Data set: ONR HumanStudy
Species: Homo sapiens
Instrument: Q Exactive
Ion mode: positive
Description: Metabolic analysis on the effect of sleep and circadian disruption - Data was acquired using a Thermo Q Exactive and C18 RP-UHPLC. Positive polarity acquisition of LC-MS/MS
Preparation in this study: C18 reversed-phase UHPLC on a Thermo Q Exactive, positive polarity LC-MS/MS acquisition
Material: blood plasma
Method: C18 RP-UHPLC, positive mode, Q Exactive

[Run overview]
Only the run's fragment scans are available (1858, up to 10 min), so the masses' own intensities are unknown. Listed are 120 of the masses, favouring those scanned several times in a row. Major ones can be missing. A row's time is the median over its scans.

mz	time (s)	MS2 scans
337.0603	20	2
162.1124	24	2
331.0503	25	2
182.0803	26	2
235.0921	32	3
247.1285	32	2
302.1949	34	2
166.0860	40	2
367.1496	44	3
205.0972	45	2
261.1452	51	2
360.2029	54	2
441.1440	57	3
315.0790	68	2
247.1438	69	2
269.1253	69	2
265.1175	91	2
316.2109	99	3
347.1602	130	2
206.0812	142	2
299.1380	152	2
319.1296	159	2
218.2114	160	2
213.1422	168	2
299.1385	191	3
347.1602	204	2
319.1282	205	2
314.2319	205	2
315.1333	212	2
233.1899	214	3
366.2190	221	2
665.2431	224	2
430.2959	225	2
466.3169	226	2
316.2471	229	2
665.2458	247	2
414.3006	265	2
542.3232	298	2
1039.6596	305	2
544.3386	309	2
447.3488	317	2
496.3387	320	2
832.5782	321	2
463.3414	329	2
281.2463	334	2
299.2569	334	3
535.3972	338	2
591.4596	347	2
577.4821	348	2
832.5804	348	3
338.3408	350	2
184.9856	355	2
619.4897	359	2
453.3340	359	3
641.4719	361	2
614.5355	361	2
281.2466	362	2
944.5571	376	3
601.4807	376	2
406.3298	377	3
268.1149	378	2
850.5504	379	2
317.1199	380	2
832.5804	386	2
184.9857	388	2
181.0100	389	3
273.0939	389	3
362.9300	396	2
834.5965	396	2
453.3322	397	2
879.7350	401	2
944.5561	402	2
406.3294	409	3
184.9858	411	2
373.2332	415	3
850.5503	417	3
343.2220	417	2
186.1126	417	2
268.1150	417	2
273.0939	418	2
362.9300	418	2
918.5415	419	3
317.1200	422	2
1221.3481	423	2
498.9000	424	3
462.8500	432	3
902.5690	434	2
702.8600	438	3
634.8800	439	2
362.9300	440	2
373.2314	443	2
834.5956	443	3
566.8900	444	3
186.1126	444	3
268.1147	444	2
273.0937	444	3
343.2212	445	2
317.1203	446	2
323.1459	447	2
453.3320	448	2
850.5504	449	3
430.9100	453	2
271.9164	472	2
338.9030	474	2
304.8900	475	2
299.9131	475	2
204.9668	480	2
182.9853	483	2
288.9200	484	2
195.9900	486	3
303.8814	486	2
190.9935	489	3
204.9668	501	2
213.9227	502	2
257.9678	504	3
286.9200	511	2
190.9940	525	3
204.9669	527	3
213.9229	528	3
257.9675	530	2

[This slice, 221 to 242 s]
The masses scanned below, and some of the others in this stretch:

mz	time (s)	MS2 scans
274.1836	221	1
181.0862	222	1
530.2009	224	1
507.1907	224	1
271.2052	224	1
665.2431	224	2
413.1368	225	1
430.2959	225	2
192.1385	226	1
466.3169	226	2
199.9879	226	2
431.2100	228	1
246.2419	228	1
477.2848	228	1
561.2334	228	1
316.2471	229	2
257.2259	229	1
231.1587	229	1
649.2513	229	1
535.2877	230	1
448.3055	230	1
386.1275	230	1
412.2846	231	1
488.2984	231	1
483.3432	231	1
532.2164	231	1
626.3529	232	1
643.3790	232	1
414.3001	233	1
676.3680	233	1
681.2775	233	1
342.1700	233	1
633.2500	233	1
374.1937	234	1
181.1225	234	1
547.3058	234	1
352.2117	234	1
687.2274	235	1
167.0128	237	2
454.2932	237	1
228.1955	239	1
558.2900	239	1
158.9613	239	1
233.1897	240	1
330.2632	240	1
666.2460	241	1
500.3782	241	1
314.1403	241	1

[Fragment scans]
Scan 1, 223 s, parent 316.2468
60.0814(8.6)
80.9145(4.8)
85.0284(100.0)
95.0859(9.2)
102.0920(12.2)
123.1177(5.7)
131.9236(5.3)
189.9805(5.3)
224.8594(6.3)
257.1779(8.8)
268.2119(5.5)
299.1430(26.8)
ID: Ion formula C17H34NO4+; adduct and structure open. (p = 1.00).
Annotated peaks:
m/z 123.1177 C9H15+
m/z 102.0920 C5H12NO+
m/z 95.0859 C7H11+
m/z 85.0284 C4H5O2+
m/z 60.0814 C3H10N+

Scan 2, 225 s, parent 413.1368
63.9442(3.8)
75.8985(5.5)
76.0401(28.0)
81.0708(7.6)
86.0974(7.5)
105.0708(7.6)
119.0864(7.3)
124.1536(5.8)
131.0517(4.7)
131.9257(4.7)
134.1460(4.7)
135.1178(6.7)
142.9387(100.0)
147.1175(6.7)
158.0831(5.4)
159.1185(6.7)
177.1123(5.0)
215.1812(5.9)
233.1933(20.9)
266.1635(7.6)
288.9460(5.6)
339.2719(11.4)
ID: By mass alone: 147.1175 C11H15+, 135.1178 C10H15+, 119.0864 C9H11+, 105.0708 C8H9+, 86.0974 C5H12N+, 81.0708 C6H9+, 76.0401 C2H6NO2+. No confident formula. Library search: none.

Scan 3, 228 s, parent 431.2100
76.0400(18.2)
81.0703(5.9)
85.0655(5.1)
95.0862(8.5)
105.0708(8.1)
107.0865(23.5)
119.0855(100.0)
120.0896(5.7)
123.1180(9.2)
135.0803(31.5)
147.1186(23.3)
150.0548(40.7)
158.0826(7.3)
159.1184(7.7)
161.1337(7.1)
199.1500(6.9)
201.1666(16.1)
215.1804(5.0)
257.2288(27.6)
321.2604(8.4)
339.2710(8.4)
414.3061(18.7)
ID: By mass alone: 119.0855 C9H11+, 107.0865 C8H11+, 105.0708 C8H9+, 95.0862 C7H11+, 85.0655 C5H9O+, 81.0703 C6H9+, 76.0400 C2H6NO2+. No confident formula. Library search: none.

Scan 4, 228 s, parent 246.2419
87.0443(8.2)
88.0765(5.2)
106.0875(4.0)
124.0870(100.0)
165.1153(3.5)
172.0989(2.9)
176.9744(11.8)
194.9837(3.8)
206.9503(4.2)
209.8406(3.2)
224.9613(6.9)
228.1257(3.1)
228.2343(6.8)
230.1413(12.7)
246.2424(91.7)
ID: Tentative composition C14H32NO2+.

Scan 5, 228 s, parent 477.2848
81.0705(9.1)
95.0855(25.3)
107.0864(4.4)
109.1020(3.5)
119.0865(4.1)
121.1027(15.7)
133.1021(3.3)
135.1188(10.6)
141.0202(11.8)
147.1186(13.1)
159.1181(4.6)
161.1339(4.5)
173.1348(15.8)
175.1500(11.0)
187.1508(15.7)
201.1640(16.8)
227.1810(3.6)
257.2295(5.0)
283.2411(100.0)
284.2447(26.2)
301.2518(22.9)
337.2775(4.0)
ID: Ion formula C27H41O7+; adduct and structure open. (p = 0.91).
Ranked candidates:
CC(OC1OC(C(=O)O)C(O)C(O)C1O)C1CCC2C3CC(O)C4CC(O)CCC4(C)C3CCC12C as [M+H-2H2O]+ (18%)
CC(=O)C1CCC2C3CCC4CC(OC5OC(C(=O)O)C(O)C(O)C5O)CCC4(C)C3CCC12C as [M+H-H2O]+ (in silico) (12%)
none of these (70%)
Annotated peaks:
m/z 301.2518 C21H33O+
m/z 283.2411 C21H31+
m/z 201.1640 C15H21+
m/z 119.0865 C9H11+
m/z 107.0864 C8H11+
m/z 95.0855 C7H11+
m/z 81.0705 C6H9+

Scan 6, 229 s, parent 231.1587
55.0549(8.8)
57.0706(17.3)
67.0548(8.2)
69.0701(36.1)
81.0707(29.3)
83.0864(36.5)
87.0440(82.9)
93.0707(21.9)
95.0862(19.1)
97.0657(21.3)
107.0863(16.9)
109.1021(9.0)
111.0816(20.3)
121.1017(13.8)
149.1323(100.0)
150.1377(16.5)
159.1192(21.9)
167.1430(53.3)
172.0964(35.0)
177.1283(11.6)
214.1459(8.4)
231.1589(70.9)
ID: Ion C12H23O4+, likely [M+H]+ of C12H22O4; structure open. (p = 0.94).
Ranked candidates for C12H22O4 [M+H]+:
Dodecanedioic acid, O=C(O)CCCCCCCCCCC(=O)O (33%)
none of these (67%)
Annotated peaks:
m/z 231.1589 C12H23O4+ (precursor)
m/z 177.1283 C12H17O+
m/z 167.1430 C11H19O+
m/z 149.1323 C11H17+
m/z 121.1017 C9H13+
m/z 109.1021 C8H13+
m/z 107.0863 C8H11+
m/z 97.0657 C6H9O+
m/z 95.0862 C7H11+
m/z 93.0707 C7H9+
m/z 87.0440 C4H7O2+
m/z 83.0864 C6H11+
m/z 81.0707 C6H9+
m/z 69.0701 C5H9+
m/z 67.0548 C5H7+
m/z 57.0706 C4H9+
m/z 55.0549 C4H7+

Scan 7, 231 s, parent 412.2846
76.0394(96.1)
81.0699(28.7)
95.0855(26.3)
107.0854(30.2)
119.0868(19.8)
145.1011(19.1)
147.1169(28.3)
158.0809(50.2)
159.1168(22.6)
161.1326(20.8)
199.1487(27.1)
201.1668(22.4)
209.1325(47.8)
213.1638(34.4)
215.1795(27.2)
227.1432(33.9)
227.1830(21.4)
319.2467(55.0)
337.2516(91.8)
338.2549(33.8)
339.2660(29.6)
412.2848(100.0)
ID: Ion C26H38NO3+, likely [M+H-2H2O]+ of C26H41NO5; structure open. (p = 0.89). Class: Steroids and steroid derivatives.
Annotated peaks:
m/z 412.2848 C26H38NO3+ (precursor)
m/z 339.2660 C24H35O+
m/z 337.2516 C24H33O+
m/z 227.1432 C16H19O+
m/z 215.1795 C16H23+
m/z 213.1638 C16H21+
m/z 209.1325 C16H17+
m/z 199.1487 C15H19+
m/z 161.1326 C12H17+
m/z 159.1168 C12H15+
m/z 158.0809 C7H12NO3+
m/z 147.1169 C11H15+
m/z 145.1011 C11H13+
m/z 107.0854 C8H11+
m/z 95.0855 C7H11+
m/z 81.0699 C6H9+
m/z 76.0394 C2H6NO2+

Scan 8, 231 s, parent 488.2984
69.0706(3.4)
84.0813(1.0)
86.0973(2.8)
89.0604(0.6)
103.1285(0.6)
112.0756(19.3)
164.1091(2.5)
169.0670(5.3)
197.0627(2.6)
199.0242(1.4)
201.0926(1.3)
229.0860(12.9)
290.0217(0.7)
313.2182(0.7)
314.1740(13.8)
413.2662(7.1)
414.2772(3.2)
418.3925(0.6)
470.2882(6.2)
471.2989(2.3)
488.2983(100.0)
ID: [M+Na]+ of C26H43NO6; a weak lead is glycocholic acid, CC(CCC(=O)NCC(=O)O)C1CCC2C3C(O)CC4CC(O)CCC4(C)C3CC(O)C12C or something close to it. (p = 0.59).
Ranked candidates for C26H43NO6 [M+Na]+:
glycohyocholic acid, CC(CCC(=O)NCC(=O)O)C1CCC2C3C(O)C(O)C4CC(O)CCC4(C)C3CCC12C (8%)
glycocholic acid, CC(CCC(=O)NCC(=O)O)C1CCC2C3C(O)CC4CC(O)CCC4(C)C3CC(O)C12C (8%)
none of these (84%)
Annotated peaks:
m/z 488.2983 C26H43NNaO6+ (precursor)
m/z 470.2882 C26H41NNaO5+
m/z 414.2772 C26H38O4+•
m/z 413.2662 C24H38NaO4+
m/z 314.1740 C17H25NNaO3+
m/z 229.0860 C14H13O3+
m/z 199.0242 C8H7O6+
m/z 112.0756 C6H10NO+
m/z 86.0973 C5H12N+
m/z 84.0813 C5H10N+
m/z 69.0706 C5H9+

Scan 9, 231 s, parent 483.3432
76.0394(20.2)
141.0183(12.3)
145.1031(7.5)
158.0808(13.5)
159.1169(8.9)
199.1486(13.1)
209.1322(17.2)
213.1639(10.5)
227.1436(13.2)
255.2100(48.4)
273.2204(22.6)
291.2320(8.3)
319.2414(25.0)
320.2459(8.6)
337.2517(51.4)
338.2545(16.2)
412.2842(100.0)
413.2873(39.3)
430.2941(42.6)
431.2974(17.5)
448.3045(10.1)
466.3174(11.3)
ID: Comes out with scan 8, and the two masses fit one molecule, C26H43NO6, as [M+Na]+ there and [M+NH4]+ here. C26H43NO6, [M+NH4]+: glycocholic acid or an isomer (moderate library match). CC(CCC(=O)NCC(=O)O)C1CCC2C3C(O)CC4CC(O)CCC4(C)C3CC(O)C12C.
Annotated peaks:
m/z 430.2941 C26H40NO4+
m/z 412.2842 C26H38NO3+
m/z 337.2517 C24H33O+
m/z 319.2414 C24H31+
m/z 227.1436 C16H19O+
m/z 213.1639 C16H21+
m/z 209.1322 C16H17+
m/z 199.1486 C15H19+
m/z 159.1169 C12H15+
m/z 158.0808 C7H12NO3+
m/z 76.0394 C2H6NO2+

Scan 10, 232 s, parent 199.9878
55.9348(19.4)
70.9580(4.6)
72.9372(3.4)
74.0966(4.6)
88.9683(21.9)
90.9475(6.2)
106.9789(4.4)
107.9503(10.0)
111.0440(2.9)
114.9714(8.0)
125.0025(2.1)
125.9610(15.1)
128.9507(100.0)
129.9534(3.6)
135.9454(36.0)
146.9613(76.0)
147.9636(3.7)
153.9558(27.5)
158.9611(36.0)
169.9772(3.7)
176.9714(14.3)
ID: Reads as inorganic or metal-containing ion. (p = 0.80)

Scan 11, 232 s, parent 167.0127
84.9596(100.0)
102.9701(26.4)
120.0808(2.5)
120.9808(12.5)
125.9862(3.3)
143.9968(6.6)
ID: Reads as inorganic or metal-containing ion. (p = 0.80)

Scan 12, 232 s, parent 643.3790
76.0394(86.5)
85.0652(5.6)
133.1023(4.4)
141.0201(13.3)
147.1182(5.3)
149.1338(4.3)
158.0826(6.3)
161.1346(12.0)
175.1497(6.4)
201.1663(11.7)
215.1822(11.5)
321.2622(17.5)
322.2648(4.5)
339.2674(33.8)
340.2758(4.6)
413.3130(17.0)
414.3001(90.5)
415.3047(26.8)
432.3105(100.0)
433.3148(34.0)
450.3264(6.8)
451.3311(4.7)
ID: [M+NH4]+ of C32H51NO11; a weak lead is Glycochenodeoxycholic acid 3-glucuronide, CC(CCC(=O)NCC(=O)O)C1CCC2C3C(O)CC4CC(OC5OC(C(=O)O)C(O)C(O)C5O)CCC4(C)C3CCC12C or something close to it. (p = 0.52). Class: Steroids and steroid derivatives.
Ranked candidates for C32H51NO11 [M+NH4]+:
Glycochenodeoxycholic acid 3-glucuronide, CC(CCC(=O)NCC(=O)O)C1CCC2C3C(O)CC4CC(OC5OC(C(=O)O)C(O)C(O)C5O)CCC4(C)C3CCC12C (33%)
none of these (67%)
Annotated peaks:
m/z 451.3311 C29H43N2O2+
m/z 432.3105 C26H42NO4+
m/z 414.3001 C26H40NO3+
m/z 339.2674 C24H35O+
m/z 321.2622 C17H37O5+
m/z 85.0652 C5H9O+
m/z 76.0394 C2H6NO2+

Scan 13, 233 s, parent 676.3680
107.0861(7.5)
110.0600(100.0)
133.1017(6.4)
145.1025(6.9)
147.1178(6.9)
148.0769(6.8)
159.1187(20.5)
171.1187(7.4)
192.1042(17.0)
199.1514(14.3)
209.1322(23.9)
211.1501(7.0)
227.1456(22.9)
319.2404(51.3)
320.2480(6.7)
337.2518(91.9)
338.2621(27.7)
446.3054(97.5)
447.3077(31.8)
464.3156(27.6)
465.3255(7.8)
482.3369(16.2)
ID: Tentative composition C36H54NO11+. (p = 0.55).
Annotated peaks:
m/z 482.3369 C31H46O4+•
m/z 464.3156 C30H42NO3+
m/z 446.3054 C30H40NO2+
m/z 338.2621 C24H34O+•
m/z 337.2518 C24H33O+
m/z 319.2404 C24H31+
m/z 209.1322 C16H17+
m/z 147.1178 C11H15+
m/z 133.1017 C10H13+
m/z 110.0600 C6H8NO+
m/z 107.0861 C8H11+

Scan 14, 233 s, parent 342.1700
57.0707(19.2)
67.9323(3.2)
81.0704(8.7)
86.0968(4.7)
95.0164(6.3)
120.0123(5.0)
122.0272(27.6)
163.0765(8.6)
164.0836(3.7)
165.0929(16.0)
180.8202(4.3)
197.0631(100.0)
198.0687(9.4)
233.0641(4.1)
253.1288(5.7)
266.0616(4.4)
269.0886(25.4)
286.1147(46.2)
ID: By mass alone: 81.0704 C6H9+, 57.0707 C4H9+. No confident formula. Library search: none.

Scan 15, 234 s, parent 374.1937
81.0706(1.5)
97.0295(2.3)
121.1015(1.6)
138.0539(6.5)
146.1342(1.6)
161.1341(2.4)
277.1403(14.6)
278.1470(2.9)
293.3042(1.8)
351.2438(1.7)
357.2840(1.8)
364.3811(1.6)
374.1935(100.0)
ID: Ion C19H29NNaO5+, likely [M+Na]+ of C19H29NO5; structure open. (p = 0.85). Class: Carboxylic acids and derivatives.
Annotated peaks:
m/z 374.1935 C19H29NNaO5+ (precursor)
m/z 277.1403 C14H22NaO4+
m/z 138.0539 C7H8NO2+
m/z 121.1015 C9H13+
m/z 97.0295 C5H5O2+
m/z 81.0706 C6H9+

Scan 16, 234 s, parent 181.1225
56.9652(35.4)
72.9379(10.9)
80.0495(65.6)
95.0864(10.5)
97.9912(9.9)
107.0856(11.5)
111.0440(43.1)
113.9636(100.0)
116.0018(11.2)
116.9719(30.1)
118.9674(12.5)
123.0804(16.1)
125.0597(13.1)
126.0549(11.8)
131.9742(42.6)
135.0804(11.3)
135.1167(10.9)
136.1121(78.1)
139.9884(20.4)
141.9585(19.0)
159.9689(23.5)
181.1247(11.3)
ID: Ion C11H17O2+, likely [M+H]+ of C11H16O2; structure open. Much of the strong signal is not assigned to this ion.

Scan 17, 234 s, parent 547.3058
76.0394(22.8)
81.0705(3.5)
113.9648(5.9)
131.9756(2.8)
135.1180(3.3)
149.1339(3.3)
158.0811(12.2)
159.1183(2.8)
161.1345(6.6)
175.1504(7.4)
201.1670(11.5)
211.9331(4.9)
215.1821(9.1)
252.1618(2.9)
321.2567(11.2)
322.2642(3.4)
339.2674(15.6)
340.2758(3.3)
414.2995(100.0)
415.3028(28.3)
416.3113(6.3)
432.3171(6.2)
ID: [M+NH4]+ of C26H43NO8S; a weak lead is CC(CCC(=O)NCC(=O)O)C1CCC2C3C(O)CC4CC(OS(=O)(=O)O)CCC4(C)C3CCC12C or something close to it. (p = 0.51). Class: Steroids and steroid derivatives.
Ranked candidates for C26H43NO8S [M+NH4]+:
CC(CCC(=O)NCC(=O)O)C1CCC2C3C(O)CC4CC(OS(=O)(=O)O)CCC4(C)C3CCC12C (21%)
glycodeoxycholic acid 3-sulfate, CC(CCC(=O)NCC(=O)O)C1CCC2C3CCC4CC(OS(=O)(=O)O)CCC4(C)C3CC(O)C12C (5%)
glycochenodeoxycholic acid 7-sulfate, CC(CCC(=O)NCC(=O)O)C1CCC2C3C(OS(=O)(=O)O)CC4CC(O)CCC4(C)C3CCC12C (3%)
none of these (71%)
Annotated peaks:
m/z 432.3171 C23H46NO4S+
m/z 339.2674 C24H35O+
m/z 215.1821 C13H27S+
m/z 201.1670 C12H25S+
m/z 175.1504 C10H23S+
m/z 158.0811 C7H12NO3+
m/z 113.9648 C3NO2S+
m/z 76.0394 C2H6NO2+

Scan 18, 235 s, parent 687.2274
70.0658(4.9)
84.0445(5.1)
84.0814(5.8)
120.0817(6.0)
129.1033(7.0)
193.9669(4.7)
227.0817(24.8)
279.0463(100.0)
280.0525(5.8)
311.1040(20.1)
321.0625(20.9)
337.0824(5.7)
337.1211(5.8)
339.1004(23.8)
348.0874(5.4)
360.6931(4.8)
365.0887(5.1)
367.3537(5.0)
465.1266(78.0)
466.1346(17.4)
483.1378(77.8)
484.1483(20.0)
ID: Precursor loses C8H13NO5 to 484.1483. By mass alone: 129.1033 C6H13N2O+, 120.0817 C8H10N+, 84.0814 C5H10N+, 84.0445 C4H6NO+. Formula candidates: C38H36N2NaO9+, score 0.09; C29H39N2O17+, score 0.08. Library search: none.

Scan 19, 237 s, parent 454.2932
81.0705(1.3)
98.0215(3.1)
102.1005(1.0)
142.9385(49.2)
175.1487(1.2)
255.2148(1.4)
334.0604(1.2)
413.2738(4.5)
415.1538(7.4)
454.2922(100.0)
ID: Ion formula C26H41NNaO4+; adduct and structure open. This ion alone may not settle the call.

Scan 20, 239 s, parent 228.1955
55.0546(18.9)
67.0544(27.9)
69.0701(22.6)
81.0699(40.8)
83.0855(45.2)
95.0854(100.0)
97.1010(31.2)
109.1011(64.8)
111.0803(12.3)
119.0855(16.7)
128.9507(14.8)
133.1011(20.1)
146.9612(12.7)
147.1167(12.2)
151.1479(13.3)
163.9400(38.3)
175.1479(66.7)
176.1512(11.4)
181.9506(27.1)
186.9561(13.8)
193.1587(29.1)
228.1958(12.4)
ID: Ion formula C13H26NO2+; adduct and structure open. (p = 1.00).
Annotated peaks:
m/z 228.1958 C13H26NO2+ (precursor)
m/z 193.1587 C13H21O+
m/z 175.1479 C13H19+
m/z 151.1479 C11H19+
m/z 147.1167 C11H15+
m/z 133.1011 C10H13+
m/z 119.0855 C9H11+
m/z 111.0803 C7H11O+
m/z 109.1011 C8H13+
m/z 97.1010 C7H13+
m/z 95.0854 C7H11+
m/z 83.0855 C6H11+
m/z 81.0699 C6H9+
m/z 69.0701 C5H9+
m/z 67.0544 C5H7+
m/z 55.0546 C4H7+

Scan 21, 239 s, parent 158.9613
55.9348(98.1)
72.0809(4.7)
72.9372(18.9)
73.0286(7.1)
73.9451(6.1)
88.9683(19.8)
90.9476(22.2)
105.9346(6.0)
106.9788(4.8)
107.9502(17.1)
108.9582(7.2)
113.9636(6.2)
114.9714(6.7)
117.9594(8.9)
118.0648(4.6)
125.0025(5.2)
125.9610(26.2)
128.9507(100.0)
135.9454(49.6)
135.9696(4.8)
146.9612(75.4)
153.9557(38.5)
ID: Reads as salt cluster ion. (p = 0.80)

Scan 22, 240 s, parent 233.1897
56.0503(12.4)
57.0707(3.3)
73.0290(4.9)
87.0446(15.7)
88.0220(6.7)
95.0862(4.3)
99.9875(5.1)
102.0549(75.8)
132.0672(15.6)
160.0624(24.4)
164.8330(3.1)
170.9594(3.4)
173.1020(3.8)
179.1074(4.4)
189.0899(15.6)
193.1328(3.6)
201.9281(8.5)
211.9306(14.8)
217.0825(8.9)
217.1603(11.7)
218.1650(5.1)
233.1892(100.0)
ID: Tentative composition C16H25O+. The call may need more than this one scan. Much of the strong signal is not assigned to this ion.

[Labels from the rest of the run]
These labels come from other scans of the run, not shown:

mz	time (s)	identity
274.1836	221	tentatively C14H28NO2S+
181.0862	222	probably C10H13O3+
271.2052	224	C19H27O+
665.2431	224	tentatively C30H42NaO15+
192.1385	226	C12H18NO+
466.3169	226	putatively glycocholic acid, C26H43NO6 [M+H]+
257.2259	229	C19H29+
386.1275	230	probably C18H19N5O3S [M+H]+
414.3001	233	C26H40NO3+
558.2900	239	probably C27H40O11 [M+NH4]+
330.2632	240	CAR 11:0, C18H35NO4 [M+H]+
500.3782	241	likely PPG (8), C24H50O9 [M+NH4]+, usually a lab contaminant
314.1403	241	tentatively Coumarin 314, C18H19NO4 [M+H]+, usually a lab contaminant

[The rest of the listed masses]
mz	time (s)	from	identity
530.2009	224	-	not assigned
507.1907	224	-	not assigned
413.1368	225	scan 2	not assigned
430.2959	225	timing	probably [M+H-2H2O]+ of the molecule that gives 466.3169 (putatively glycocholic acid)
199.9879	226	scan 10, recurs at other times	probably an inorganic or metal-containing ion (perhaps background, or a peak's tail)
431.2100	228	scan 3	not assigned
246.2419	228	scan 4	tentatively C14H32NO2+
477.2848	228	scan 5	C27H41O7+
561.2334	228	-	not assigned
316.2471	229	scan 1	C17H34NO4+
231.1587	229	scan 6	probably C12H22O4 [M+H]+
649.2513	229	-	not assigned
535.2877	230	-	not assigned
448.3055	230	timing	probably [M+H-H2O]+ of the molecule that gives 466.3169 (putatively glycocholic acid)
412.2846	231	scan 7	probably C26H41NO5 [M+H-2H2O]+
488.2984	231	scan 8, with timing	probably [M+Na]+ of the molecule that gives 483.3432 (tentatively glycocholic acid or an isomer)
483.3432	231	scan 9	tentatively glycocholic acid or an isomer, C26H43NO6 [M+NH4]+
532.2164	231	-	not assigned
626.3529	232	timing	probably [M+H]+ of the molecule that gives 643.3790 (tentatively Glycochenodeoxycholic acid 3-glucuronide or an isomer)
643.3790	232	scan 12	tentatively Glycochenodeoxycholic acid 3-glucuronide or an isomer, C32H51NO11 [M+NH4]+
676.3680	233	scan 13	tentatively C36H54NO11+
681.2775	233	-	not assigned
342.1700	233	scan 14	not assigned
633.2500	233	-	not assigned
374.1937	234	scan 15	probably C19H29NO5 [M+Na]+
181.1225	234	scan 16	probably C11H16O2 [M+H]+ (the spectrum may be mixed)
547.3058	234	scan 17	tentatively CC(CCC(=O)NCC(=O)O)C1CCC2C3C(O)CC4CC(OS(=O)(=O)O)CCC4(C)C3CCC12C or an isomer, C26H43NO8S [M+NH4]+
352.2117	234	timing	probably [M+H]+ of the molecule that gives 374.1937 (C19H29NO5)
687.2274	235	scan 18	not assigned
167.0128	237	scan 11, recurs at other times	probably an inorganic or metal-containing ion (perhaps background, or a peak's tail)
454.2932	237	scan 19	probably C26H41NNaO4+
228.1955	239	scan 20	C13H26NO2+
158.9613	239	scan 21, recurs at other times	probably a salt cluster ion (perhaps background, or a peak's tail)
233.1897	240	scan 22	tentatively C16H25O+ (the spectrum may be mixed)
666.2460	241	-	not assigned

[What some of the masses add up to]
- At 226 s, 3 masses probably come from one molecule, putatively glycocholic acid (C26H43NO6): 466.3169 [M+H]+, 448.3055 [M+H-H2O]+ and 430.2959 [M+H-2H2O]+.
- At 231 s, 2 masses probably come from one molecule, tentatively glycocholic acid or an isomer (C26H43NO6): 483.3432 [M+NH4]+ and 488.2984 [M+Na]+.
- At 232 s, 2 masses probably come from one molecule, tentatively Glycochenodeoxycholic acid 3-glucuronide or an isomer (C32H51NO11): 643.3790 [M+NH4]+ and 626.3529 [M+H]+.
- At 234 s, 2 masses probably come from one molecule, C19H29NO5: 374.1937 [M+Na]+ and 352.2117 [M+H]+.